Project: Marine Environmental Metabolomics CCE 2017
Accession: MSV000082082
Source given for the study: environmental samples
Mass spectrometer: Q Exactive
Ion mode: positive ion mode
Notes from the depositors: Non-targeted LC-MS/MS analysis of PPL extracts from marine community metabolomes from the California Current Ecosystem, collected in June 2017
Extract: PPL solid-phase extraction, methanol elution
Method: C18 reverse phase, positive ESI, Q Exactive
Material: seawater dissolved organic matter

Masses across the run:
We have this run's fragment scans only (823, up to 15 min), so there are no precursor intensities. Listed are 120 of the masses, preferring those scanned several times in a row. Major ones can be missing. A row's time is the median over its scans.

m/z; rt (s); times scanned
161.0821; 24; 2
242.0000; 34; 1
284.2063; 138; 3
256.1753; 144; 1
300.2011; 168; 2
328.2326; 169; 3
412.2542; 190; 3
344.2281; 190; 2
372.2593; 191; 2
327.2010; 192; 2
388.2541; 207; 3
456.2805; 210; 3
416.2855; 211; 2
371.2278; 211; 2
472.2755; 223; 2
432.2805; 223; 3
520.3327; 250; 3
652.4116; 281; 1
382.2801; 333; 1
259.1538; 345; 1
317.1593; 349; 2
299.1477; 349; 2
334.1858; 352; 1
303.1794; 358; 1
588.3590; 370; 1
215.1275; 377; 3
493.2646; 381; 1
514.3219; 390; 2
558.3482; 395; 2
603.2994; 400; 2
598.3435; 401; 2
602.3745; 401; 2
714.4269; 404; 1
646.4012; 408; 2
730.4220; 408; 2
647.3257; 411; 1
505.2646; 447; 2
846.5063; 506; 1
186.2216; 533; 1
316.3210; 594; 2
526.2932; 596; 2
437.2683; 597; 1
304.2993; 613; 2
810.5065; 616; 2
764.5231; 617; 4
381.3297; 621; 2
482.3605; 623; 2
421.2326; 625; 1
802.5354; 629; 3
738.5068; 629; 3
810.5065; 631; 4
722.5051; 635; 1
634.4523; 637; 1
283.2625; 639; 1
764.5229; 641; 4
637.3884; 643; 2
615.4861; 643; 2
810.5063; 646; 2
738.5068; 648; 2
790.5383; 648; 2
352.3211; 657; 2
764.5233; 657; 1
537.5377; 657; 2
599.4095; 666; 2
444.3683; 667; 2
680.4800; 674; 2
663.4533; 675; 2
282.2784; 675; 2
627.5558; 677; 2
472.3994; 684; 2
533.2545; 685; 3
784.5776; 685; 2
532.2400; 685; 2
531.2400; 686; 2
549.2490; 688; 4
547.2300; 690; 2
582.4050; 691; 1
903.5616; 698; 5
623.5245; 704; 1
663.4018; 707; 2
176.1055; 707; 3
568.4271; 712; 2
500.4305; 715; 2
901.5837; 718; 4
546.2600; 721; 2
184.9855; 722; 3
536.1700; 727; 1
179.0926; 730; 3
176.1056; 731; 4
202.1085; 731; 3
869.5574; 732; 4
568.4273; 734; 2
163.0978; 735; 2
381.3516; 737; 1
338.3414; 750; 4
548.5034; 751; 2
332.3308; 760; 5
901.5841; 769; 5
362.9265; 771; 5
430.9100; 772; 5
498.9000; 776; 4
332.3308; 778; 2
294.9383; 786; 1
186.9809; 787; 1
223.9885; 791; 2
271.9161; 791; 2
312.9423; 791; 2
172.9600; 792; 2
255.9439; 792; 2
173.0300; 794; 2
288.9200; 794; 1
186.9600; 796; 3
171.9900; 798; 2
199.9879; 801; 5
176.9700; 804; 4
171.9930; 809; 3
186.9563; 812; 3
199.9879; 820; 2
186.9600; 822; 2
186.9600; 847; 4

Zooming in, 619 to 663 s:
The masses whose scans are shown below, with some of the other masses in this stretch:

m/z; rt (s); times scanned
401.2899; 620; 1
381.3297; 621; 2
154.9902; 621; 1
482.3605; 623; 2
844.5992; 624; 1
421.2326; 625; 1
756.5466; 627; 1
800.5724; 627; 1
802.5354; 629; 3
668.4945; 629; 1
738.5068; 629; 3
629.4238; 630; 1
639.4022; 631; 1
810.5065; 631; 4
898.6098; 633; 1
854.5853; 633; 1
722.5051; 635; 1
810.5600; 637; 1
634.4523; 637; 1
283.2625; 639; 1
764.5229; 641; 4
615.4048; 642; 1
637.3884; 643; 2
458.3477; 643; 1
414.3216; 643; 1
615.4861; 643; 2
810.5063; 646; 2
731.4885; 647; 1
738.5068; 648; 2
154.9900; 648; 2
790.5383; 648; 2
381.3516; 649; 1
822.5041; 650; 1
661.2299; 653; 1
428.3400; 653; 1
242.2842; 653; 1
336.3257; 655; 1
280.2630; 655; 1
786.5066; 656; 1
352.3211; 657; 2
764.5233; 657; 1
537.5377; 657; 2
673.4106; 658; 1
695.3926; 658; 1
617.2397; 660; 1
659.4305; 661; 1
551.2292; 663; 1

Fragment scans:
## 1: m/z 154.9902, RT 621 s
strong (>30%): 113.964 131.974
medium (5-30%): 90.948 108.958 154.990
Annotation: Likely inorganic or metal-containing ion.

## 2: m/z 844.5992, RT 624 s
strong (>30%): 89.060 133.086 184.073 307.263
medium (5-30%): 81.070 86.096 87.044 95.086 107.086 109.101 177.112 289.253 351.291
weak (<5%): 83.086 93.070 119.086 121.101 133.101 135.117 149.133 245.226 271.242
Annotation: Low-mass fragments fit 133.086 C6H13O3+, 109.101 C8H13+, 107.086 C8H11+, 95.086 C7H11+, 89.060 C4H9O2+, 87.044 C4H7O2+, 86.096 C5H12N+, 81.070 C6H9+. Commonly read as 133.086 (polyethylene glycol unit), 89.060 (polyethylene glycol unit), though other structures fit.

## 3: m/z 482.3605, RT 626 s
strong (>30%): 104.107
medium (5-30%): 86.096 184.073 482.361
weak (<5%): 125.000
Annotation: Probably LPC O-16:0, C24H52NO6P, as [M+H]+.
Peaks: 86.096: C5H12N+; 104.107: C5H14NO+; 125.000: C2H6O4P+; 184.073: C5H15NO4P+; 482.361: C24H53NO6P+ (precursor)

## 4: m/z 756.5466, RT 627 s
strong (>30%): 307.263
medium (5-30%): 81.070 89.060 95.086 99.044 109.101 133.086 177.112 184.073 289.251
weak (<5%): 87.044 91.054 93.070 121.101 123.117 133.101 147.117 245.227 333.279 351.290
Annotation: Candidate ion formulas, none certain: C38H78NO13+ 0.50. Low-mass fragments fit 133.086 C6H13O3+, 109.101 C8H13+, 99.044 C5H7O2+, 95.086 C7H11+, 89.060 C4H9O2+, 81.070 C6H9+. Commonly read as 133.086 (polyethylene glycol unit), 89.060 (polyethylene glycol unit), though other structures fit.

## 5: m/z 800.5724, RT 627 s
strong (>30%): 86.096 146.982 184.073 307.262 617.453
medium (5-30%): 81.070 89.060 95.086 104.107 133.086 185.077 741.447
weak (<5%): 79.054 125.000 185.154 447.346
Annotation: Low-mass fragments fit 133.086 C6H13O3+, 104.107 C5H14NO+, 95.086 C7H11+, 89.060 C4H9O2+, 86.096 C5H12N+, 81.070 C6H9+.

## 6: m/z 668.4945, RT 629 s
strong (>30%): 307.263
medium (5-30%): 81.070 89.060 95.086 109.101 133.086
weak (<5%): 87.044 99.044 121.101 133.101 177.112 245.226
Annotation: Ion C34H70NO11+, likely [M+NH4]+ of C34H66O11; structure open.
Peaks: 81.070: C6H9+; 89.060: C4H9O2+; 95.086: C7H11+; 99.044: C5H7O2+; 109.101: C8H13+; 133.086: C6H13O3+; 307.263: C20H35O2+
Chance of each structure for C34H66O11 [M+NH4]+: 0.12 CCCCCCC(O)CC=CCCCCCCCC(=O)OCCOCCOCCOCCOCCOCCOCCOCCO (in silico); 0.88 none of these

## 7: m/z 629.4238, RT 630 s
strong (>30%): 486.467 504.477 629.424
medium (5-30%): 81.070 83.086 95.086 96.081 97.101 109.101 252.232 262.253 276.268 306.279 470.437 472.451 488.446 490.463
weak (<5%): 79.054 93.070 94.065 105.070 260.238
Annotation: Low-mass fragments fit 109.101 C8H13+, 105.070 C8H9+, 97.101 C7H13+, 96.081 C6H10N+, 95.086 C7H11+, 94.065 C6H8N+, 93.070 C7H9+, 83.086 C6H11+, 81.070 C6H9+, 79.054 C6H7+.

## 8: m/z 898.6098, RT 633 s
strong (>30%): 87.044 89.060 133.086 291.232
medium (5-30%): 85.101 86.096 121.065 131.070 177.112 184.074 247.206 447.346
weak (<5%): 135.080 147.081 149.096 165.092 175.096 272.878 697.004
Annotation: [M+NH4]+ of C45H84O16; a weak lead is CCCCCCCCCc1ccc(OCCOCCOCCOCCOCCOCCOCCOCCOCCOCCOCCOCCOCCOCCOCCO)cc1 or something close to it.
Peaks: 85.101: C6H13+; 87.044: C4H7O2+; 89.060: C4H9O2+; 121.065: C8H9O+; 131.070: C6H11O3+; 133.086: C6H13O3+; 147.081: C10H11O+; 149.096: C10H13O+; 175.096: C8H15O4+; 177.112: C8H17O4+; 247.206: C17H27O+; 291.232: C19H31O2+; 447.346: C28H47O4+
Chance of each structure for C45H84O16 [M+NH4]+: 0.39 CCCCCCCCCc1ccc(OCCOCCOCCOCCOCCOCCOCCOCCOCCOCCOCCOCCOCCOCCOCCO)cc1; 0.04 CCC(C)CCC(CC)c1ccc(OCCOCCOCCOCCOCCOCCOCCOCCOCCOCCOCCOCCOCCOCCOCCO)cc1; 0.57 none of these

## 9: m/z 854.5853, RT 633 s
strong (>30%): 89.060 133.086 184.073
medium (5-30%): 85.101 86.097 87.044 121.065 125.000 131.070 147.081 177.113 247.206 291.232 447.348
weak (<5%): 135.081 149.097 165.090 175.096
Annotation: Low-mass fragments fit 133.086 C6H13O3+, 131.070 C6H11O3+, 121.065 C8H9O+, 89.060 C4H9O2+, 87.044 C4H7O2+, 86.097 C5H12N+, 85.101 C6H13+. Commonly read as 133.086 (polyethylene glycol unit), 89.060 (polyethylene glycol unit), though other structures fit.

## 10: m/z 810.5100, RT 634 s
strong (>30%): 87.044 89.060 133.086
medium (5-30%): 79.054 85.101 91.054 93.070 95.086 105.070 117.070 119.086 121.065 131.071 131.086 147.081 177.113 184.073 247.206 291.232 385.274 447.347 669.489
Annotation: Ion formula C47H73NO8P+; adduct and structure open. Likely class: Glycerophospholipids. This scan alone may not settle the call.
Peaks: 79.054: C6H7+; 85.101: C6H13+; 87.044: C4H7O2+; 91.054: C7H7+; 93.070: C7H9+; 95.086: C7H11+; 105.070: C8H9+; 117.070: C9H9+; 119.086: C9H11+; 121.065: C8H9O+; 131.071: C6H11O3+; 131.086: C10H11+; 147.081: C10H11O+; 184.073: C5H15NO4P+; 247.206: C17H27O+; 291.232: C19H31O2+; 385.274: C25H37O3+; 447.347: C28H47O4+; 669.489: C45H65O4+

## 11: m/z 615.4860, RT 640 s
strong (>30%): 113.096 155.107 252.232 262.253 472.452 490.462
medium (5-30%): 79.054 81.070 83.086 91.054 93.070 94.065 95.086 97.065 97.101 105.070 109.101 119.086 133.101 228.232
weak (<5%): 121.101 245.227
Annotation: Candidate ion formulas, none certain: C34H68N2O5P+ 0.23; C41H63N2O2+ 0.10. Low-mass fragments fit 155.107 C9H15O2+, 133.101 C10H13+, 119.086 C9H11+, 113.096 C7H13O+, 109.101 C8H13+, 105.070 C8H9+, 97.101 C7H13+, 97.065 C6H9O+, 95.086 C7H11+, 94.065 C6H8N+, 93.070 C7H9+, 91.054 C7H7+, 83.086 C6H11+, 81.070 C6H9+, 79.054 C6H7+.

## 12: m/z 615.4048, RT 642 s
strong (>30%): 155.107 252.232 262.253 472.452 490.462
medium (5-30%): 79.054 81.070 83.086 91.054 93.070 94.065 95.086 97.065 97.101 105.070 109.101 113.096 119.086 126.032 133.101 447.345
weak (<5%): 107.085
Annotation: Best ion formula, uncertain: C40H55O5+. This scan alone may not settle the call. Much of the strong signal is not assigned to this ion.

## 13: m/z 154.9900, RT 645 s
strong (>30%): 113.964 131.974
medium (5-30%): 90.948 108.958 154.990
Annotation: Likely inorganic or metal-containing ion.

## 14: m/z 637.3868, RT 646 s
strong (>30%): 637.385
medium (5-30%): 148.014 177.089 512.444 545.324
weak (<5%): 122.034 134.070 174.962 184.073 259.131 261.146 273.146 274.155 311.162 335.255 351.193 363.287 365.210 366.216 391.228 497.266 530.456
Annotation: Ion C40H54NaO5+, likely [M+Na]+ of C40H54O5; structure open. Another ion of the same compound would help confirm this.
Peaks: 148.014: C6H5NaO3+•; 177.089: C9H14NaO2+; 259.131: C14H20NaO3+; 261.146: C14H22NaO3+; 273.146: C15H22NaO3+; 311.162: C18H24NaO3+; 335.255: C19H36NaO3+; 351.193: C21H28NaO3+; 363.287: C21H40NaO3+; 365.210: C22H30NaO3+; 391.228: C26H31O3+; 497.266: C31H38NaO4+; 545.324: C33H46NaO5+ (C7H8 lost); 637.385: C40H54NaO5+ (precursor)

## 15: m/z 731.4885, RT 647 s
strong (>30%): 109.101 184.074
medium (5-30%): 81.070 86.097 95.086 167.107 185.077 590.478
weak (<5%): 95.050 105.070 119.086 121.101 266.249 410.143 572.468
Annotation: Candidate ion formulas, none certain: C38H73N2O7P2+ 0.08. Low-mass fragments fit 167.107 C10H15O2+, 109.101 C8H13+, 95.086 C7H11+, 86.097 C5H12N+, 81.070 C6H9+.

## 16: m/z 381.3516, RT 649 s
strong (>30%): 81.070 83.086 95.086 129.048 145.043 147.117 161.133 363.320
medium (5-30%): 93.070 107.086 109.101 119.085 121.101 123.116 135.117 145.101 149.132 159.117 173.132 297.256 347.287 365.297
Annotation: Best ion formula, uncertain: C28H45+.
Peaks: 81.070: C6H9+; 83.086: C6H11+; 93.070: C7H9+; 95.086: C7H11+; 107.086: C8H11+; 109.101: C8H13+; 119.085: C9H11+; 121.101: C9H13+; 123.116: C9H15+; 135.117: C10H15+; 145.101: C11H13+; 147.117: C11H15+; 149.132: C11H17+; 159.117: C12H15+; 161.133: C12H17+; 173.132: C13H17+
Chance of each structure for C28H46O [M+H-H2O]+: 0.16 Brassicasterol, CC(C)C(C)C=CC(C)C1CCC2C3CC=C4CC(O)CCC4(C)C3CCC12C; 0.84 none of these

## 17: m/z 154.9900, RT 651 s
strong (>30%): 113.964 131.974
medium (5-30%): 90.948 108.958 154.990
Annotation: Likely inorganic or metal-containing ion.

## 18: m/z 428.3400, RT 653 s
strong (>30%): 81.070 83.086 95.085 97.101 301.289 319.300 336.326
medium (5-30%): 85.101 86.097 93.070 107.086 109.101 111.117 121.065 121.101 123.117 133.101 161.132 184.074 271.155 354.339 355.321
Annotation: Low-mass fragments fit 161.132 C12H17+, 133.101 C10H13+, 123.117 C9H15+, 121.101 C9H13+, 121.065 C8H9O+, 111.117 C8H15+, 109.101 C8H13+, 107.086 C8H11+, 97.101 C7H13+, 95.085 C7H11+, 93.070 C7H9+, 86.097 C5H12N+, 85.101 C6H13+, 83.086 C6H11+, 81.070 C6H9+.

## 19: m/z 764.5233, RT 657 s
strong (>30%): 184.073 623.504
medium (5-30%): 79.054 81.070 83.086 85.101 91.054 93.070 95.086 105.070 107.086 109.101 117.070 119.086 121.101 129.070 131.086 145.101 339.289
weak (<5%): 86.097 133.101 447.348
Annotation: Ion formula C43H75NO8P+; adduct and structure open. Likely class: Glycerophospholipids.
Peaks: 79.054: C6H7+; 81.070: C6H9+; 83.086: C6H11+; 85.101: C6H13+; 86.097: C5H12N+; 91.054: C7H7+; 93.070: C7H9+; 95.086: C7H11+; 105.070: C8H9+; 107.086: C8H11+; 109.101: C8H13+; 117.070: C9H9+; 119.086: C9H11+; 121.101: C9H13+; 129.070: C10H9+; 131.086: C10H11+; 145.101: C11H13+; 184.073: C5H15NO4P+; 339.289: C21H39O3+; 447.348: C28H47O4+; 623.504: C41H67O4+

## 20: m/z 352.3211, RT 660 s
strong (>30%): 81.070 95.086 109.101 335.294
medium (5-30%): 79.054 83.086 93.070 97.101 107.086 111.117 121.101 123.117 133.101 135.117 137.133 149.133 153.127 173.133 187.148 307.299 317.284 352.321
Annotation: A weak lead: FA 22:3, C22H38O2, [M+NH4]+.
Peaks: 79.054: C6H7+; 81.070: C6H9+; 83.086: C6H11+; 93.070: C7H9+; 95.086: C7H11+; 97.101: C7H13+; 107.086: C8H11+; 109.101: C8H13+; 111.117: C8H15+; 121.101: C9H13+; 123.117: C9H15+; 133.101: C10H13+; 135.117: C10H15+; 137.133: C10H17+; 149.133: C11H17+; 153.127: C10H17O+; 173.133: C13H17+; 187.148: C14H19+; 307.299: C21H39O+ (CH3NO lost); 317.284: C22H37O+ (H2O + NH3 lost); 335.294: C22H39O2+ (NH3 lost); 352.321: C22H42NO2+ (precursor)

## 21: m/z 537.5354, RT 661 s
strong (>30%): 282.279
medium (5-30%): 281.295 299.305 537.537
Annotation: Likely N-[2-(hexadecanoylamino)ethyl]hexadecanamide, CCCCCCCCCCCCCCCC(=O)NCCNC(=O)CCCCCCCCCCCCCCC or a close isomer (C34H68N2O2, [M+H]+). Likely class: Fatty Acyls.
Peaks: 281.295: C18H37N2+; 282.279: C18H36NO+; 299.305: C18H39N2O+; 537.537: C34H69N2O2+ (precursor)

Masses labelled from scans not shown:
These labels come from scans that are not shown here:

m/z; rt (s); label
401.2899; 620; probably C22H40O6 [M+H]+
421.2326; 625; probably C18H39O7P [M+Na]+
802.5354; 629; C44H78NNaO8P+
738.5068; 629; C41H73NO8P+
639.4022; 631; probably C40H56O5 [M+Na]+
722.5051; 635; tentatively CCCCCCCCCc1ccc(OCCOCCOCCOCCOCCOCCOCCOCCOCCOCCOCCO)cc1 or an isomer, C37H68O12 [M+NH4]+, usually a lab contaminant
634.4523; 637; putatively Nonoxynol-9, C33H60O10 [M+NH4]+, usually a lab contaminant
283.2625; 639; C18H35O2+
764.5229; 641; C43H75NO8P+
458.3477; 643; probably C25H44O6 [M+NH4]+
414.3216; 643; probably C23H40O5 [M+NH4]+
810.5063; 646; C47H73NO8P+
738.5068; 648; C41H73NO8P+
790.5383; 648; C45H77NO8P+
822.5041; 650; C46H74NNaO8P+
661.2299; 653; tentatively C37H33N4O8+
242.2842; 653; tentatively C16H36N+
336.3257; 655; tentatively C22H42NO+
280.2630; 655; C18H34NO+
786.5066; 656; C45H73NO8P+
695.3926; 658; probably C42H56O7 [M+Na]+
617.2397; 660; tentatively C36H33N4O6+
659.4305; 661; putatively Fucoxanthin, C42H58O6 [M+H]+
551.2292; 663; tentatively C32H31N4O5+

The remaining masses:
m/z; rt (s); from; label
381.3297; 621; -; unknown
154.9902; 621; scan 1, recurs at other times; probably an inorganic or metal-containing ion (perhaps background, or a peak's tail)
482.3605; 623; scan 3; likely LPC O-16:0, C24H52NO6P [M+H]+
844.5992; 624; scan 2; unknown
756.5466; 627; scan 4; unknown
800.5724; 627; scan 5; unknown
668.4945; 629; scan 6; probably C34H66O11 [M+NH4]+
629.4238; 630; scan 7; unknown
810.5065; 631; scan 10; probably C47H73NO8P+
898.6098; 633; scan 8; tentatively CCCCCCCCCc1ccc(OCCOCCOCCOCCOCCOCCOCCOCCOCCOCCOCCOCCOCCOCCOCCO)cc1 or an isomer, C45H84O16 [M+NH4]+, usually a lab contaminant
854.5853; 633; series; likely an ethoxylated polymer, one of a series with steps of C2H4O
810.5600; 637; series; likely an ethoxylated polymer, one of a series with steps of C2H4O
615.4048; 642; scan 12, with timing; probably [M+H]+ of the molecule that gives 637.3884 (C40H54O5)
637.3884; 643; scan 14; probably C40H54O5 [M+Na]+
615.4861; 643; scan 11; unknown
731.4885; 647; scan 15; unknown
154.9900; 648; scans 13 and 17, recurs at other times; probably an inorganic or metal-containing ion (perhaps background, or a peak's tail)
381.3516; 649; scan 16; tentatively C28H45+
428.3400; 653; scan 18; unknown
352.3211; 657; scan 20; tentatively FA 22:3, C22H38O2 [M+NH4]+
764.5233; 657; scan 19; C43H75NO8P+
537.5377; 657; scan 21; likely N-[2-(hexadecanoylamino)ethyl]hexadecanamide or an isomer, C34H68N2O2 [M+H]+, usually a lab contaminant
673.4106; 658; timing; probably [M+H]+ of the molecule that gives 695.3926 (C42H56O7)

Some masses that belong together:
- At 643 s, 2 masses probably come from one molecule, C40H54O5: 637.3884 [M+Na]+ and 615.4048 [M+H]+.
- At 658 s, 2 masses probably come from one molecule, C42H56O7: 695.3926 [M+Na]+ and 673.4106 [M+H]+.